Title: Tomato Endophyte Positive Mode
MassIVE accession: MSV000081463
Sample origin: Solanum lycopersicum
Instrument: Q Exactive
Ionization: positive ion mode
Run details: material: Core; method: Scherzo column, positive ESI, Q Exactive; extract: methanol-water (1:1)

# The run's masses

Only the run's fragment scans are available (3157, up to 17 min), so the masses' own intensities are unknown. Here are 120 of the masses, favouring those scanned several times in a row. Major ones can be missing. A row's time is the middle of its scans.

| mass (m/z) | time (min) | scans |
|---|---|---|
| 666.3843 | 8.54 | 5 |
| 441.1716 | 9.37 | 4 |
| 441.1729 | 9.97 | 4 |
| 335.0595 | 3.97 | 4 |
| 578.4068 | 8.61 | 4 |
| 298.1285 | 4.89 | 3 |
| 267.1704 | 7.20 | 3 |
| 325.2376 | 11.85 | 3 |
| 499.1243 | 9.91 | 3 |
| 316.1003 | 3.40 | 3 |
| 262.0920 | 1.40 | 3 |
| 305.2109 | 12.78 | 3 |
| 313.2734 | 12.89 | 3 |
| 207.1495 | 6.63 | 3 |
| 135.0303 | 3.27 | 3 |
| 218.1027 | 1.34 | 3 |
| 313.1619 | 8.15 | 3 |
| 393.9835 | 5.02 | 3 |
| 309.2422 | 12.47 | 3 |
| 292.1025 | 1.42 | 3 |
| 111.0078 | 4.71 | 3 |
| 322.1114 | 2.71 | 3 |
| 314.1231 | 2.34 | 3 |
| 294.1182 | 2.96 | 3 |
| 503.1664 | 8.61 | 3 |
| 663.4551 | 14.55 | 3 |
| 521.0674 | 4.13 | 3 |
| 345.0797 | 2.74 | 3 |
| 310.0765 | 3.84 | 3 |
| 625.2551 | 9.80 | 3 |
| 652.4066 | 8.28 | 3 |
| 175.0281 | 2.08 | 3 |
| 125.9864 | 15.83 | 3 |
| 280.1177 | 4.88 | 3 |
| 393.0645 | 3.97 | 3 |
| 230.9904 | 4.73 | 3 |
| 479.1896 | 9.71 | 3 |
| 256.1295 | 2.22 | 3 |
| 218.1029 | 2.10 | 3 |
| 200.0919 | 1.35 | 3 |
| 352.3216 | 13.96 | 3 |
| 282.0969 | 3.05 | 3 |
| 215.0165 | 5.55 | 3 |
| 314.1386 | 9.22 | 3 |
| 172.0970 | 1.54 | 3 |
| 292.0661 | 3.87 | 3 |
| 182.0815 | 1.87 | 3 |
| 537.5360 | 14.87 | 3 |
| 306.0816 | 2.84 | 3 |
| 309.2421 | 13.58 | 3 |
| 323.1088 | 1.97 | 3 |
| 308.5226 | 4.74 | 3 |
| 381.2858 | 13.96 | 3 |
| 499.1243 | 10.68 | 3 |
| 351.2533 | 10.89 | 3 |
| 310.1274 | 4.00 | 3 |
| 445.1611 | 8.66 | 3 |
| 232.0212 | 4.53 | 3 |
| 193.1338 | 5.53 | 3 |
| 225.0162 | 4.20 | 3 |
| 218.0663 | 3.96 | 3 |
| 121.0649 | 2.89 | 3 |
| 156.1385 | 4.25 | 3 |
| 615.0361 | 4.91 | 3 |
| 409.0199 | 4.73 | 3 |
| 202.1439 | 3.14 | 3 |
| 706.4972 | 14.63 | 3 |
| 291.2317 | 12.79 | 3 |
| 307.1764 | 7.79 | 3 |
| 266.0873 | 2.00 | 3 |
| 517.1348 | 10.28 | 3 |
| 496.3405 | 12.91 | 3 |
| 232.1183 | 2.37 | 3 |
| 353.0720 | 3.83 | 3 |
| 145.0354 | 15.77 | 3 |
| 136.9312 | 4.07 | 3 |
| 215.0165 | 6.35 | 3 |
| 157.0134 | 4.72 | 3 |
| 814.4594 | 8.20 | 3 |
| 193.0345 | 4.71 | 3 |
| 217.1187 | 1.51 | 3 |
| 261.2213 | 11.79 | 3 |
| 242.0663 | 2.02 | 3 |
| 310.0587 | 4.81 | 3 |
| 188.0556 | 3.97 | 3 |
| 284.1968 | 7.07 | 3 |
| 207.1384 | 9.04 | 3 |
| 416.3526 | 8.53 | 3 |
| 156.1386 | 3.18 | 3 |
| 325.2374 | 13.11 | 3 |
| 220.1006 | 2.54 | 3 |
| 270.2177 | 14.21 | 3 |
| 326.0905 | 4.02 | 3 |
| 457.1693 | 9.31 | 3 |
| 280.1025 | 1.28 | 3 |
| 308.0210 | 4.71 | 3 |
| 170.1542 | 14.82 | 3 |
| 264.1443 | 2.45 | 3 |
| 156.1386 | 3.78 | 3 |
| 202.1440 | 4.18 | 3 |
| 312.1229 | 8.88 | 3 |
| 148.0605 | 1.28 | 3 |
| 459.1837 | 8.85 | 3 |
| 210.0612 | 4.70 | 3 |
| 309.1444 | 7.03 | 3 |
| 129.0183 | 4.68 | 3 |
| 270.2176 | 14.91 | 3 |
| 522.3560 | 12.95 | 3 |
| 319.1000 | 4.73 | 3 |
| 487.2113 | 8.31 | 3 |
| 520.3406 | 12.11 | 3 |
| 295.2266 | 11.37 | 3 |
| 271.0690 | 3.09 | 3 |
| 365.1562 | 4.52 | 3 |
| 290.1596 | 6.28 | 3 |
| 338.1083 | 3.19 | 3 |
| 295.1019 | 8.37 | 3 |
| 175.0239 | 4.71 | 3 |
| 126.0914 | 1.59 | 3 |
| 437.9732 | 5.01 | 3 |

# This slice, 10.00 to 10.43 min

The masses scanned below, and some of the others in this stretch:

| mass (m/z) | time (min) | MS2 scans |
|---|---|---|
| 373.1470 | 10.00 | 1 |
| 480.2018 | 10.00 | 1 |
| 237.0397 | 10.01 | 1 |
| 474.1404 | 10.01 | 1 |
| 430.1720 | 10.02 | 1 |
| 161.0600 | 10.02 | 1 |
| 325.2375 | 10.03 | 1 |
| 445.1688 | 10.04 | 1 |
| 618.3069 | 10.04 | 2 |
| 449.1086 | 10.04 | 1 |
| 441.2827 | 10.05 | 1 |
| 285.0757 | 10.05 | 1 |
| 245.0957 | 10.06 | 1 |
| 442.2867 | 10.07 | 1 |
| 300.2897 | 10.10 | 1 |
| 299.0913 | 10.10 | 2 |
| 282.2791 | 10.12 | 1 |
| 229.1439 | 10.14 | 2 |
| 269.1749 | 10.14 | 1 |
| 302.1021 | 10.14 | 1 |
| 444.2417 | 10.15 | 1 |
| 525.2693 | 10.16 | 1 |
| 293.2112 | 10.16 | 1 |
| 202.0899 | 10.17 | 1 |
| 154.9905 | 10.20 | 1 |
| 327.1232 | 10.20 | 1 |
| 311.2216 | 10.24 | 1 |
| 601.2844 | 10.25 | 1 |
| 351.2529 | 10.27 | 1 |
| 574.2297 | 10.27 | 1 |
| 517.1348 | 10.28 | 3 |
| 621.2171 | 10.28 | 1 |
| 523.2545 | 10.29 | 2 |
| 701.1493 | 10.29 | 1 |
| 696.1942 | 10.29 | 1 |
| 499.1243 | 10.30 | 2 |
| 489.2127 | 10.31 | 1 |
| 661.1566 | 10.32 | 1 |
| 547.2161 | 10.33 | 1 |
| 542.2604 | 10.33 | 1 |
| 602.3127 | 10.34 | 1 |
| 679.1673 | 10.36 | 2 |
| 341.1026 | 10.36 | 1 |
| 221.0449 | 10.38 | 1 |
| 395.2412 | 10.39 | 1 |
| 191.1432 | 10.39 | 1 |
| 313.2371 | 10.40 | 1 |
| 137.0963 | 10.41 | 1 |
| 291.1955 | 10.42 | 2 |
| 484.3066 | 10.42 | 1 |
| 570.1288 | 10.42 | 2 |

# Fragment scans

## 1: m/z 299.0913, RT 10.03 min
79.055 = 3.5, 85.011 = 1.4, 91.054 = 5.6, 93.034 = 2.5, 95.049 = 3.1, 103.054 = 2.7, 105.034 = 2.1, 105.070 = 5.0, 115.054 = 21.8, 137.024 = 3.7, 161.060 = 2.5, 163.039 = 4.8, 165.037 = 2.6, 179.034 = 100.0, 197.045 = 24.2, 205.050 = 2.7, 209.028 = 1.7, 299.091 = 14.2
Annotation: Best ion formula, uncertain: C17H15O5+.
Fragment ions: 91.054 C7H7+; 105.070 C8H9+ (loss of C9H6O5); 115.054 C9H7+ (loss of C8H8O5); 163.039 C9H7O3+ (loss of C8H8O2); 179.034 C9H7O4+ (loss of C8H8O); 197.045 C9H9O5+ (loss of C8H6); 299.091 C17H15O5+ (precursor)

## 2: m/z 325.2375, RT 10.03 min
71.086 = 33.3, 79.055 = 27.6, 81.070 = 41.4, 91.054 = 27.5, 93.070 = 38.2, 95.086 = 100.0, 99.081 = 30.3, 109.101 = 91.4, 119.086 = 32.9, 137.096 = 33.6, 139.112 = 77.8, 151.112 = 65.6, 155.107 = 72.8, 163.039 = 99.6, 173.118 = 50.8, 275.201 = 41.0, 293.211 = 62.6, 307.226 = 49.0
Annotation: Ion C19H33O4+, likely [M+H]+ of C19H32O4; structure open.
Fragment ions: 71.086 C5H11+; 79.055 C6H7+; 81.070 C6H9+; 91.054 C7H7+; 93.070 C7H9+; 95.086 C7H11+; 99.081 C6H11O+; 109.101 C8H13+; 119.086 C9H11+; 137.096 C9H13O+ (loss of C10H20O3); 139.112 C9H15O+ (loss of C10H18O3); 151.112 C10H15O+ (loss of C9H18O3); 155.107 C9H15O2+ (loss of C10H18O2); 173.118 C9H17O3+ (loss of C10H16O); 275.201 C18H27O2+; 293.211 C18H29O3+ (loss of CH4O); 307.226 C19H31O3+ (loss of H2O)

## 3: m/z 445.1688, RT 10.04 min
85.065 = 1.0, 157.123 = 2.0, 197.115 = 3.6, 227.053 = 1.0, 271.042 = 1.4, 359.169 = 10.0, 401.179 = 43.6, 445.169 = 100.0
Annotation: Tentative formulas, best first: C18H30NaO11+, score 0.66. If right, neutral C18H30O11, [M+Na]+. Assuming C18H30NaO11+: assigned product ions: 401.179 C17H30NaO9+, 359.169 C15H28NaO8+, 197.115 C9H18NaO3+, 157.123 C9H17O2+. Neutral losses: CO2 to 401.179, C3H2O3 to 359.169.

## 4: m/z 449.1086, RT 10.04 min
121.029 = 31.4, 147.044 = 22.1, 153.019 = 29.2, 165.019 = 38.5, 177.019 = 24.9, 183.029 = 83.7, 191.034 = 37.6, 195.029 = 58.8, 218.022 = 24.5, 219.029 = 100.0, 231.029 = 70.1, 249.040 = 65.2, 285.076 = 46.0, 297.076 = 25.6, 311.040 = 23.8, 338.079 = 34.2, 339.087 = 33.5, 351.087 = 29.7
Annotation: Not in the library, but it fragments like Hemiphloin (O=C1CC(c2ccc(O)cc2)Oc2cc(O)c(C3OC(CO)C(O)C(O)C3O)c(O)c21) offset by +13.9793 = +O -H2. So [M+H]+ of C21H20O11. Treat the relationship as a lead only.
Fragment ions: 121.029 C7H5O2+; 147.044 C9H7O2+; 153.019 C7H5O4+; 165.019 C8H5O4+; 177.019 C9H5O4+; 183.029 C8H7O5+; 191.034 C10H7O4+; 195.029 C9H7O5+; 219.029 C11H7O5+; 231.029 C12H7O5+; 249.040 C12H9O6+; 285.076 C16H13O5+ (loss of C5H8O6); 297.076 C17H13O5+ (loss of C4H8O6); 339.087 C19H15O6+ (loss of C2H6O5); 351.087 C20H15O6+

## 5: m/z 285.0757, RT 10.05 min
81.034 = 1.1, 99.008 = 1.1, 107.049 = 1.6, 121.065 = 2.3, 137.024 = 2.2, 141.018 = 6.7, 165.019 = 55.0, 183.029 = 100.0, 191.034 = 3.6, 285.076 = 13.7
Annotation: Ion formula C16H13O5+; adduct and structure open. Possibly formed in the source.
Fragment ions: 141.018 C6H5O4+ (loss of C10H8O); 165.019 C8H5O4+ (loss of C8H8O); 183.029 C8H7O5+ (loss of C8H6); 285.076 C16H13O5+ (precursor)

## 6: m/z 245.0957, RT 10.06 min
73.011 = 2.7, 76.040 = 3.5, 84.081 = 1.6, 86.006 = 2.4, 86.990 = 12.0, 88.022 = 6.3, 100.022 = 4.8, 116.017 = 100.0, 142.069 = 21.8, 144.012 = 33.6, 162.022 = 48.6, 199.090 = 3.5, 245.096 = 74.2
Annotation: Ion C10H17N2O3S+, likely [M+H]+ of C10H16N2O3S; structure open.
Fragment ions: 86.990 C3H3OS+ (loss of C7H14N2O2); 88.022 C3H6NS+ (loss of C7H11NO3); 100.022 C4H6NS+ (loss of C6H11NO3); 116.017 C4H6NOS+ (loss of C6H11NO2); 142.069 C7H12NS+ (loss of C3H5NO3); 144.012 C5H6NO2S+ (loss of C5H11NO); 162.022 C5H8NO3S+ (loss of C5H9N); 245.096 C10H17N2O3S+ (precursor)

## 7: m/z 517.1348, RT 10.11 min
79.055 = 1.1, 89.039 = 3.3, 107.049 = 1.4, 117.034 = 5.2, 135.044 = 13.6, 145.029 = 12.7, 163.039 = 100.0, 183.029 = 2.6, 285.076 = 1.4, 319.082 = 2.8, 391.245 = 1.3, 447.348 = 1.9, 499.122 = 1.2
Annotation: [M+H]+ of C25H24O12: Isochlorogenic acid A, O=C(C=Cc1ccc(O)c(O)c1)OC1CC(O)(C(=O)O)CC(OC(=O)C=Cc2ccc(O)c(O)c2)C1O, or an isomer much like it. Likely class: Organooxygen compounds.
Fragment ions: 117.034 C8H5O+; 135.044 C8H7O2+; 145.029 C9H5O2+; 163.039 C9H7O3+
Possible structures for C25H24O12 [M+H]+ (probability): 42% Isochlorogenic acid A, O=C(C=Cc1ccc(O)c(O)c1)OC1CC(O)(C(=O)O)CC(OC(=O)C=Cc2ccc(O)c(O)c2)C1O; 17% 3,4-di-O-caffeoylquinic acid, O=C(C=Cc1ccc(O)c(O)c1)OC1CC(O)(C(=O)O)CC(O)C1OC(=O)C=Cc1ccc(O)c(O)c1; 13% Cynarin, O=C(C=Cc1ccc(O)c(O)c1)OC1CC(OC(=O)C=Cc2ccc(O)c(O)c2)(C(=O)O)CC(O)C1O; 6% 1,4-Dicaffeoylquinic acid, O=C(C=Cc1ccc(O)c(O)c1)OC1C(O)CC(OC(=O)C=Cc2ccc(O)c(O)c2)(C(=O)O)CC1O; 22% none of these

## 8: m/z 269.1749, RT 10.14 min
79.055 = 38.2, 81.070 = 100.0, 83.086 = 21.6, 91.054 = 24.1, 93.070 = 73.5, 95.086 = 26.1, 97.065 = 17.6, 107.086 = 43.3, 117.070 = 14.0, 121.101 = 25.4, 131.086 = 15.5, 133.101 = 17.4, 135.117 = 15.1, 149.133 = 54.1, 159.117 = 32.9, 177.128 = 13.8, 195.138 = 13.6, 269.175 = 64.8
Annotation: Ion formula C15H25O4+; adduct and structure open.
Fragment ions: 79.055 C6H7+ (loss of C9H18O4); 81.070 C6H9+ (loss of C9H16O4); 83.086 C6H11+ (loss of C9H14O4); 91.054 C7H7+ (loss of C8H18O4); 93.070 C7H9+ (loss of C8H16O4); 95.086 C7H11+ (loss of C8H14O4); 97.065 C6H9O+ (loss of C9H16O3); 107.086 C8H11+ (loss of C7H14O4); 117.070 C9H9+; 121.101 C9H13+ (loss of C6H12O4); 131.086 C10H11+; 133.101 C10H13+ (loss of C5H12O4); 135.117 C10H15+ (loss of C5H10O4); 149.133 C11H17+ (loss of C4H8O4); 159.117 C12H15+; 177.128 C12H17O+ (loss of C3H8O3); 195.138 C12H19O2+ (loss of C3H6O2); 269.175 C15H25O4+ (precursor)

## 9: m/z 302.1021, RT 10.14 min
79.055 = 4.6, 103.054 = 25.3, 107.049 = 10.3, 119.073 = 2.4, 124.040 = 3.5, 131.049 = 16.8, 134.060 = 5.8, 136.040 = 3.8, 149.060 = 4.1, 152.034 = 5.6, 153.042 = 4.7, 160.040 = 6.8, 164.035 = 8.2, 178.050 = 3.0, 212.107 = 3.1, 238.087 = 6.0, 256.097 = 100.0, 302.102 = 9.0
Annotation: Ion C16H16NO5+, likely [M+H]+ of C16H15NO5; structure open. Likely class: Carboxylic acids and derivatives.
Fragment ions: 79.055 C6H7+; 103.054 C8H7+ (loss of C8H9NO5); 107.049 C7H7O+ (loss of C9H9NO4); 131.049 C9H7O+ (loss of C7H9NO4); 134.060 C8H8NO+ (loss of C8H8O4); 149.060 C9H9O2+ (loss of C7H7NO3); 152.034 C7H6NO3+ (loss of C9H10O2); 160.040 C9H6NO2+ (loss of C7H10O3); 164.035 C8H6NO3+ (loss of C8H10O2); 238.087 C15H12NO2+ (loss of CH2O2 + H2O); 256.097 C15H14NO3+ (loss of CH2O2); 302.102 C16H16NO5+ (precursor)
Possible structures for C16H15NO5 [M+H]+ (probability): 14% O=C(O)c1ccc(O)c(NC(Cc2ccccc2)C(=O)O)c1; 86% none of these

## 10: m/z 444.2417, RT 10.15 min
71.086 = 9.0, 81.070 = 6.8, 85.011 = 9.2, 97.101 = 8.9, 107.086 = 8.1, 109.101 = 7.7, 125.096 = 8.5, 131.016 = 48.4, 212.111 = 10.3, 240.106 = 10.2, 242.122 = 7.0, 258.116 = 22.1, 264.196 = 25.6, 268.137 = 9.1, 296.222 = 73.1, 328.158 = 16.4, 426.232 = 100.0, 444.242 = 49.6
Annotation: Ion formula C22H38NO6S+; adduct and structure open.
Fragment ions: 71.086 C5H11+; 81.070 C6H9+; 85.011 C4H5S+; 97.101 C7H13+; 107.086 C8H11+; 109.101 C8H13+; 125.096 C8H13O+; 131.016 C5H7O2S+; 212.111 C11H18NOS+; 240.106 C12H18NO2S+; 242.122 C12H20NO2S+; 258.116 C12H20NO3S+ (loss of C10H18O3); 264.196 C16H26NO2+ (loss of C6H12O4S); 268.137 C14H22NO2S+ (loss of C8H16O4); 296.222 C17H30NO3+ (loss of C5H8O3S); 328.158 C16H26NO4S+ (loss of C6H12O2); 426.232 C22H36NO5S+ (loss of H2O); 444.242 C22H38NO6S+ (precursor)

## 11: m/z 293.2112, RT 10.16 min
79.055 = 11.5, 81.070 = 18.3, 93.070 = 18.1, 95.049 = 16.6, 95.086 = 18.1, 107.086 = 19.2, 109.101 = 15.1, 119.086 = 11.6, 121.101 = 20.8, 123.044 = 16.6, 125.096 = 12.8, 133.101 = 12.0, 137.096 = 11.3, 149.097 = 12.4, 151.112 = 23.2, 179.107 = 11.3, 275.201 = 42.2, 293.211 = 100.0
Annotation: Ion formula C18H29O3+; adduct and structure open.
Fragment ions: 79.055 C6H7+; 81.070 C6H9+; 93.070 C7H9+; 95.049 C6H7O+ (loss of C12H22O2); 95.086 C7H11+ (loss of C11H18O3); 107.086 C8H11+ (loss of C10H18O3); 109.101 C8H13+ (loss of C10H16O3); 119.086 C9H11+ (loss of C9H18O3); 121.101 C9H13+ (loss of C9H16O3); 123.044 C7H7O2+ (loss of C11H22O); 125.096 C8H13O+ (loss of C10H16O2); 133.101 C10H13+ (loss of C8H16O3); 137.096 C9H13O+ (loss of C9H16O2); 149.097 C10H13O+ (loss of C8H16O2); 151.112 C10H15O+ (loss of C8H14O2); 179.107 C11H15O2+ (loss of C7H14O); 275.201 C18H27O2+ (loss of H2O); 293.211 C18H29O3+ (precursor)

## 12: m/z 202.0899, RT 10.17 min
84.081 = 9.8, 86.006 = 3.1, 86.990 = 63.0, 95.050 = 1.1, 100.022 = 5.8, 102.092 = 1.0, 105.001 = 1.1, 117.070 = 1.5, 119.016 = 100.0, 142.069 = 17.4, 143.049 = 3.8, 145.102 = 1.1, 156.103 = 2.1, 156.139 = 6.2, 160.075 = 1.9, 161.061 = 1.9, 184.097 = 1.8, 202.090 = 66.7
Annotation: Best ion formula, uncertain: C9H16NO2S+.
Fragment ions: 84.081 C5H10N+ (loss of C4H6O2S); 86.990 C3H3OS+ (loss of C6H13NO); 100.022 C4H6NS+ (loss of C5H10O2); 119.016 C4H7O2S+ (loss of C5H9N); 142.069 C7H12NS+ (loss of C2H4O2); 202.090 C9H16NO2S+ (precursor)

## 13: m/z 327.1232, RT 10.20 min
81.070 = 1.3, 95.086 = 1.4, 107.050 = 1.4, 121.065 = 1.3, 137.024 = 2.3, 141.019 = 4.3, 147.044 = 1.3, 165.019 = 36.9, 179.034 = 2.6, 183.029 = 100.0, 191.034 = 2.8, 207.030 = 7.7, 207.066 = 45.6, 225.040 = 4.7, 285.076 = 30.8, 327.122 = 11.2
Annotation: Ion formula C19H19O5+; adduct and structure open.
Fragment ions: 141.019 C6H5O4+ (loss of C13H14O); 165.019 C8H5O4+ (loss of C11H14O); 183.029 C8H7O5+ (loss of C11H12); 207.066 C11H11O4+ (loss of C8H8O); 285.076 C16H13O5+ (loss of C3H6); 327.122 C19H19O5+ (precursor)

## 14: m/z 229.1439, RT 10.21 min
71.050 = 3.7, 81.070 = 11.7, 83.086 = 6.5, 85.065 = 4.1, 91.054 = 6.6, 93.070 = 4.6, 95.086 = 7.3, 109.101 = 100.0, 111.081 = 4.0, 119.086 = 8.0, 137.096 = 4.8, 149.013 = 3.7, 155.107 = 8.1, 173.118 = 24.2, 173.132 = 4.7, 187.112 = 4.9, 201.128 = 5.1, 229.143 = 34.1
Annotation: Ion C12H21O4+, likely [M+H]+ of C12H20O4; structure open.
Fragment ions: 81.070 C6H9+ (loss of C6H12O4); 83.086 C6H11+ (loss of C6H10O4); 85.065 C5H9O+ (loss of C7H12O3); 91.054 C7H7+; 93.070 C7H9+ (loss of C5H12O4); 95.086 C7H11+ (loss of C5H10O4); 109.101 C8H13+ (loss of C4H8O4); 111.081 C7H11O+ (loss of C5H10O3); 119.086 C9H11+; 137.096 C9H13O+ (loss of C3H8O3); 155.107 C9H15O2+ (loss of C3H6O2); 173.118 C9H17O3+ (loss of C3H4O); 229.143 C12H21O4+ (precursor)

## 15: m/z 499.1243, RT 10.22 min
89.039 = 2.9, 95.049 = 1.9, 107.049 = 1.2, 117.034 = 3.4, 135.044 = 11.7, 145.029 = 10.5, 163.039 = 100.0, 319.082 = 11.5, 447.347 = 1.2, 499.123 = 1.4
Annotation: Neutral formula C25H24O12 ([M+H-H2O]+); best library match Isochlorogenic acid A, SMILES c1(O)cc(C=CC(=O)OC2CC(O)(C(=O)O)CC(OC(=O)C=Cc3ccc(O)c(O)c3)C2O)ccc1O. The isomer Cynarin (O=C(C=Cc1ccc(O)c(O)c1)OC1CC(OC(=O)C=Cc2ccc(O)c(O)c2)(C(=O)O)CC(O)C1O) fits about as well.
Fragment ions: 89.039 C7H5+; 95.049 C6H7O+; 117.034 C8H5O+; 135.044 C8H7O2+; 145.029 C9H5O2+; 163.039 C9H7O3+; 319.082 C16H15O7+ (loss of C9H8O4); 499.123 C25H23O11+ (precursor)

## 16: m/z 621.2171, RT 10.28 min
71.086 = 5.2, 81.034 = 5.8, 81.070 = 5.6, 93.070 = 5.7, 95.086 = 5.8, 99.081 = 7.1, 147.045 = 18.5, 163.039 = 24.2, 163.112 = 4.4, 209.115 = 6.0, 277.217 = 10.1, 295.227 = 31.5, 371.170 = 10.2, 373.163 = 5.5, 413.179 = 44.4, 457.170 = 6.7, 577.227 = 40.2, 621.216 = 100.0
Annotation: Ion C28H38NaO14+, likely [M+Na]+ of C28H38O14; structure open.
Fragment ions: 71.086 C5H11+; 81.034 C5H5O+; 81.070 C6H9+; 93.070 C7H9+; 95.086 C7H11+; 99.081 C6H11O+; 147.045 C9H7O2+; 163.039 C9H7O3+; 163.112 C11H15O+; 209.115 C10H18NaO3+; 277.217 C18H29O2+; 295.227 C18H31O3+; 373.163 C19H26NaO6+; 413.179 C18H30NaO9+; 577.227 C27H38NaO12+ (loss of CO2); 621.216 C28H38NaO14+ (precursor)

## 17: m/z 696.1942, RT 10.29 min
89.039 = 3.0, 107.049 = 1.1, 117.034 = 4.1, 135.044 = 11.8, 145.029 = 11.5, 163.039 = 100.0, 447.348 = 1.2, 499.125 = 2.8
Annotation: [M+NH4]+, C34H30O15, O=C(C=Cc1ccc(O)c(O)c1)OC1CC(O)(C(=O)O)CC(OC(=O)C=Cc2ccc(O)c(O)c2)C1OC(=O)C=Cc1ccc(O)c(O)c1, 3,4,5-tricaffeoylquinic acid [level 2].
Fragment ions: 89.039 C7H5+; 107.049 C7H7O+; 117.034 C8H5O+; 135.044 C8H7O2+ (piece *C=Cc1ccc(O)c(O)c1); 145.029 C9H5O2+; 163.039 C9H7O3+ caffeoyl acylium; 499.125 C25H23O11+ (loss of C9H11NO4)

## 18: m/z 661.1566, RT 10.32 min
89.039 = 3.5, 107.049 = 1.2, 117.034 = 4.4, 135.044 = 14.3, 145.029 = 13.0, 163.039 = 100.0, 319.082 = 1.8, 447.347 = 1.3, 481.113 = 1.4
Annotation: Ion formula C34H29O14+; adduct and structure open.
Fragment ions: 117.034 C8H5O+; 135.044 C8H7O2+; 145.029 C9H5O2+; 163.039 C9H7O3+
Possible structures (probability): 14% O=C(C=Cc1ccc(O)c(O)c1)OC1C=C(C(=O)O)CC(OC(=O)C=Cc2ccc(O)c(O)c2)C1OC(=O)C=Cc1ccc(O)c(O)c1 as [M+H]+; 10% 3,4,5-tricaffeoylquinic acid, O=C(C=Cc1ccc(O)c(O)c1)OC1CC(O)(C(=O)O)CC(OC(=O)C=Cc2ccc(O)c(O)c2)C1OC(=O)C=Cc1ccc(O)c(O)c1 as [M+H-H2O]+; 10% 1,3,5-Tricaffeoylquinic acid, O=C(C=Cc1ccc(O)c(O)c1)OC1CC(OC(=O)C=Cc2ccc(O)c(O)c2)(C(=O)O)CC(OC(=O)C=Cc2ccc(O)c(O)c2)C1O as [M+H-H2O]+; 6% O=C(C=Cc1ccc(O)c(O)c1)OC1CCC(O)(C(=O)O)C(OC(=O)C=Cc2ccc(O)c(O)c2)C1OC(=O)C=Cc1ccc(O)c(O)c1 as [M+H-H2O]+; 5% O=C(C=Cc1ccc(O)c(O)c1)OC1CC(OC(=O)C=Cc2ccc(O)c(O)c2)(C(=O)O)CC(O)C1OC(=O)C=Cc1ccc(O)c(O)c1 as [M+H-H2O]+; 55% none of these

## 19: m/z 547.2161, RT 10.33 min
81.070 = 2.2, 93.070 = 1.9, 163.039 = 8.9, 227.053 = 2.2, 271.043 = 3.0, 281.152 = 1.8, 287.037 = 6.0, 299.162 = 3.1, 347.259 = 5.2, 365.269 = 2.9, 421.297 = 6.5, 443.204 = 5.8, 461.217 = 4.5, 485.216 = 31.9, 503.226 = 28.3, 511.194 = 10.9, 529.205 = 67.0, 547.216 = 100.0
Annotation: Ion C26H36NaO11+, likely [M+Na]+ of C26H36O11; structure open.
Fragment ions: 163.039 C9H7O3+; 271.043 C9H12NaO8+; 287.037 C9H12NaO9+; 299.162 C17H24NaO3+; 347.259 C22H35O3+ (loss of C4HNaO8); 443.204 C23H32NaO7+ (loss of C3H4O4); 485.216 C25H34NaO8+ (loss of CH2O3); 503.226 C25H36NaO9+ (loss of CO2); 529.205 C26H34NaO10+ (loss of H2O); 547.216 C26H36NaO11+ (precursor)

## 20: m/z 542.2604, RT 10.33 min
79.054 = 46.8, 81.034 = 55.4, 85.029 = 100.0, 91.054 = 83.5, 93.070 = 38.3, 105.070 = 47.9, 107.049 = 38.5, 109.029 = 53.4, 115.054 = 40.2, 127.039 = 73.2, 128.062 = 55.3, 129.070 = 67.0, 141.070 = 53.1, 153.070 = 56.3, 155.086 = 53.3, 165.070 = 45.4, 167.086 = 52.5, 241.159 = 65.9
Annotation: Elutes with scan 19, and together they fit one molecule, C26H36O11, as [M+Na]+ there and [M+NH4]+ here. So this ion is probably C26H40NO11+.
Fragment ions: 79.054 C6H7+; 81.034 C5H5O+; 85.029 C4H5O2+; 91.054 C7H7+; 93.070 C7H9+; 105.070 C8H9+; 107.049 C7H7O+; 109.029 C6H5O2+; 115.054 C9H7+; 127.039 C6H7O3+; 128.062 C10H8+•; 129.070 C10H9+; 141.070 C11H9+; 153.070 C12H9+; 155.086 C12H11+; 165.070 C13H9+; 167.086 C13H11+; 241.159 C17H21O+

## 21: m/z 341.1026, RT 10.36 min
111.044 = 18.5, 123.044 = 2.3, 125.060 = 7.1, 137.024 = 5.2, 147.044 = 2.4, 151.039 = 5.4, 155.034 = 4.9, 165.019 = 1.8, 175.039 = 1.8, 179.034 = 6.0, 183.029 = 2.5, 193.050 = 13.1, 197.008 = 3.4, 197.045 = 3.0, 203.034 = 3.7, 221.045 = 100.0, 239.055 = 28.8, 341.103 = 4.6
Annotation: Ion C19H17O6+, likely [M+H]+ of C19H16O6; structure open.
Fragment ions: 111.044 C6H7O2+; 125.060 C7H9O2+; 137.024 C7H5O3+; 151.039 C8H7O3+ (loss of C11H10O3); 155.034 C7H7O4+ (loss of C12H10O2); 179.034 C9H7O4+ (loss of C10H10O2); 193.050 C10H9O4+ (loss of C9H8O2); 221.045 C11H9O5+ (loss of C8H8O); 239.055 C11H11O6+ (loss of C8H6); 341.103 C19H17O6+ (precursor)

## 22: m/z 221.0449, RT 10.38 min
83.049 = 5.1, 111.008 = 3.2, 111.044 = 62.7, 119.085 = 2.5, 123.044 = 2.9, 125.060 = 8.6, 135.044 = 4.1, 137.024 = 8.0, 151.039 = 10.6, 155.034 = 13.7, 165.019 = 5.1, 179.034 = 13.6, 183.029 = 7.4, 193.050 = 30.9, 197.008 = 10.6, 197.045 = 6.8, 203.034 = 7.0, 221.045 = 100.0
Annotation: Ion formula C11H9O5+; adduct and structure open.
Fragment ions: 111.008 C5H3O3+ (loss of C6H6O2); 123.044 C7H7O2+ (loss of C4H2O3); 135.044 C8H7O2+ (loss of C3H2O3); 137.024 C7H5O3+ (loss of C4H4O2); 151.039 C8H7O3+ (loss of C3H2O2); 155.034 C7H7O4+ (loss of C4H2O); 165.019 C8H5O4+ (loss of C3H4O); 179.034 C9H7O4+ (loss of C2H2O); 183.029 C8H7O5+ (loss of C3H2); 193.050 C10H9O4+ (loss of CO); 203.034 C11H7O4+ (loss of H2O); 221.045 C11H9O5+ (precursor)

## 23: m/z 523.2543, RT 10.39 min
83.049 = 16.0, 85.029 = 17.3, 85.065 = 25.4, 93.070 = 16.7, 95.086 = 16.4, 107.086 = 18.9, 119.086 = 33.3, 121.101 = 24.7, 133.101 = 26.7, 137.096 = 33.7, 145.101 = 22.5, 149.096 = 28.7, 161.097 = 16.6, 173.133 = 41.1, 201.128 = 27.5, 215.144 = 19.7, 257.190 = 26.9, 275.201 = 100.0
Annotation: Ion formula C27H39O10+; adduct and structure open.
Fragment ions: 83.049 C5H7O+; 85.029 C4H5O2+; 85.065 C5H9O+; 93.070 C7H9+; 95.086 C7H11+; 107.086 C8H11+; 119.086 C9H11+; 121.101 C9H13+; 133.101 C10H13+; 137.096 C9H13O+; 145.101 C11H13+; 149.096 C10H13O+; 161.097 C11H13O+; 173.133 C13H17+; 201.128 C14H17O+; 215.144 C15H19O+; 257.190 C18H25O+; 275.201 C18H27O2+

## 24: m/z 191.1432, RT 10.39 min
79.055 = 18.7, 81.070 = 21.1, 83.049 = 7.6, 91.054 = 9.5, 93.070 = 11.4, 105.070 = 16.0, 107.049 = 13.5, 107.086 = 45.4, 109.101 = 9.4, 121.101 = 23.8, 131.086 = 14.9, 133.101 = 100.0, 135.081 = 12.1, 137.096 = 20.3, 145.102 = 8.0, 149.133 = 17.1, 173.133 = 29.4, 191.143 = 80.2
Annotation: Ion formula C13H19O+; adduct and structure open.
Fragment ions: 79.055 C6H7+ (loss of C7H12O); 81.070 C6H9+ (loss of C7H10O); 83.049 C5H7O+ (loss of C8H12); 91.054 C7H7+ (loss of C6H12O); 93.070 C7H9+ (loss of C6H10O); 105.070 C8H9+ (loss of C5H10O); 107.049 C7H7O+ (loss of C6H12); 107.086 C8H11+ (loss of C5H8O); 109.101 C8H13+ (loss of C5H6O); 121.101 C9H13+ (loss of C4H6O); 131.086 C10H11+ (loss of C3H8O); 133.101 C10H13+ (loss of C3H6O); 135.081 C9H11O+ (loss of C4H8); 137.096 C9H13O+ (loss of C4H6); 145.102 C11H13+ (loss of C2H6O); 149.133 C11H17+ (loss of C2H2O); 173.133 C13H17+ (loss of H2O); 191.143 C13H19O+ (precursor)

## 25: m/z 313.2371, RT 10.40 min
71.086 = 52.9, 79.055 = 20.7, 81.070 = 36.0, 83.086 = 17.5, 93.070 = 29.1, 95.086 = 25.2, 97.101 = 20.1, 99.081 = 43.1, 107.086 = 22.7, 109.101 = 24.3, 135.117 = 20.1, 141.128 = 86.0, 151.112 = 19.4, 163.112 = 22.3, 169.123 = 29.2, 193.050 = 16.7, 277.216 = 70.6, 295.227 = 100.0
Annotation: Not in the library, but it fragments like FA 18:2;O offset by +15.9949 = +O. Ion C18H33O4+, neutral C18H32O4. The scaffold is a hypothesis.
Fragment ions: 71.086 C5H11+; 79.055 C6H7+; 81.070 C6H9+; 83.086 C6H11+; 93.070 C7H9+; 95.086 C7H11+; 97.101 C7H13+; 99.081 C6H11O+; 107.086 C8H11+; 109.101 C8H13+; 135.117 C10H15+ (loss of C8H18O4); 151.112 C10H15O+ (loss of C8H18O3); 163.112 C11H15O+; 169.123 C10H17O2+ (loss of C8H16O2); 277.216 C18H29O2+ (loss of 2 H2O); 295.227 C18H31O3+ (loss of H2O)

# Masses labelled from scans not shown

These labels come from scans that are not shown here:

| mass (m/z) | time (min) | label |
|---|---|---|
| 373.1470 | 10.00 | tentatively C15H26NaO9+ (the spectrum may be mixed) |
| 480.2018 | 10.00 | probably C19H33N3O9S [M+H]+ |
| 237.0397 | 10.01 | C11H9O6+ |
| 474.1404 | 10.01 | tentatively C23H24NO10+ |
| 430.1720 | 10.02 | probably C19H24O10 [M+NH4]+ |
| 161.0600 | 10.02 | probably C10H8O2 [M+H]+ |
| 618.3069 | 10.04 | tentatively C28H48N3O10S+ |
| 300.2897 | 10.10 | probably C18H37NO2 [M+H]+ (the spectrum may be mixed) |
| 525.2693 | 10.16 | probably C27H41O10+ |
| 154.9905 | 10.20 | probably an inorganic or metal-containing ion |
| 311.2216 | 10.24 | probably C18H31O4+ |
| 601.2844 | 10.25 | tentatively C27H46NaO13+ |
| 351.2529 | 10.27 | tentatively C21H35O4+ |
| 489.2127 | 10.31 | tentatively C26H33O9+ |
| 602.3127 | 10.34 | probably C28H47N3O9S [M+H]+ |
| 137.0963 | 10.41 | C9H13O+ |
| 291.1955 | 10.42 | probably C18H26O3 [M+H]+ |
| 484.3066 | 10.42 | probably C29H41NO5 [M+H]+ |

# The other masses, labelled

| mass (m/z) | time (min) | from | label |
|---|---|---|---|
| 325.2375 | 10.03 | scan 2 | probably C19H32O4 [M+H]+ |
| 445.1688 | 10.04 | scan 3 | unassigned |
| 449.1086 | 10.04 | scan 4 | probably C21H20O11 [M+H]+ |
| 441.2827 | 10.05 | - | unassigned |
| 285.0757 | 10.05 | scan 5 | C16H13O5+ |
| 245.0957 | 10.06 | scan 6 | probably C10H16N2O3S [M+H]+ |
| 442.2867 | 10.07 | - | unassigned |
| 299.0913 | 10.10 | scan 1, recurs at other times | tentatively C17H15O5+ (perhaps background, or a peak's tail) |
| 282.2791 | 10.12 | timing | probably [M+H-H2O]+ of the molecule that gives 300.2897 (C18H37NO2) |
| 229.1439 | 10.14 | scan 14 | probably C12H20O4 [M+H]+ |
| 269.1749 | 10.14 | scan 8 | C15H25O4+ |
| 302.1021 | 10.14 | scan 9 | probably C16H15NO5 [M+H]+ |
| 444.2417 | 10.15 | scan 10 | C22H38NO6S+ |
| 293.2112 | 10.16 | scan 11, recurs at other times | C18H29O3+ (perhaps background, or a peak's tail) |
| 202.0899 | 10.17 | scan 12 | tentatively C9H16NO2S+ |
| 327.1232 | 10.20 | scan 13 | C19H19O5+ |
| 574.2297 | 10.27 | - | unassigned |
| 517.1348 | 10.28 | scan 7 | Isochlorogenic acid A or an isomer, C25H24O12 [M+H]+ |
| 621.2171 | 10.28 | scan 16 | probably C28H38O14 [M+Na]+ |
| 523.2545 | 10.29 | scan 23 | C27H39O10+ |
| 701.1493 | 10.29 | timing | probably [M+Na]+ of the molecule that gives 696.1942 (putatively 3,4,5-tricaffeoylquinic acid) |
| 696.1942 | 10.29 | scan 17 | putatively 3,4,5-tricaffeoylquinic acid, C34H30O15 [M+NH4]+ |
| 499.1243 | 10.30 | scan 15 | putatively Isochlorogenic acid A or an isomer, C25H24O12 [M+H-H2O]+ |
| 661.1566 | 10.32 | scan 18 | C34H29O14+ |
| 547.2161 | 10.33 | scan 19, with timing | probably [M+Na]+ of the molecule that gives 542.2604 (C26H36O11) |
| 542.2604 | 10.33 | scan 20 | probably C26H36O11 [M+NH4]+ |
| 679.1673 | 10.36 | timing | probably [M+H]+ of the molecule that gives 696.1942 (putatively 3,4,5-tricaffeoylquinic acid) |
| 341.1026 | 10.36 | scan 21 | probably C19H16O6 [M+H]+ |
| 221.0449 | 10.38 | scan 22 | C11H9O5+ |
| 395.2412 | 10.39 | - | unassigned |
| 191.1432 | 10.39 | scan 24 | C13H19O+ |
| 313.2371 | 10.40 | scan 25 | C18H33O4+ |
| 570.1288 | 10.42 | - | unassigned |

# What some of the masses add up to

- At 10.10 min, 2 masses probably come from one molecule, C18H37NO2: 300.2897 [M+H]+ and 282.2791 [M+H-H2O]+.
- At 10.29 min, 3 masses probably come from one molecule, putatively 3,4,5-tricaffeoylquinic acid (C34H30O15): 696.1942 [M+NH4]+, 679.1673 [M+H]+ and 701.1493 [M+Na]+.
- At 10.33 min, 2 masses probably come from one molecule, C26H36O11: 542.2604 [M+NH4]+ and 547.2161 [M+Na]+.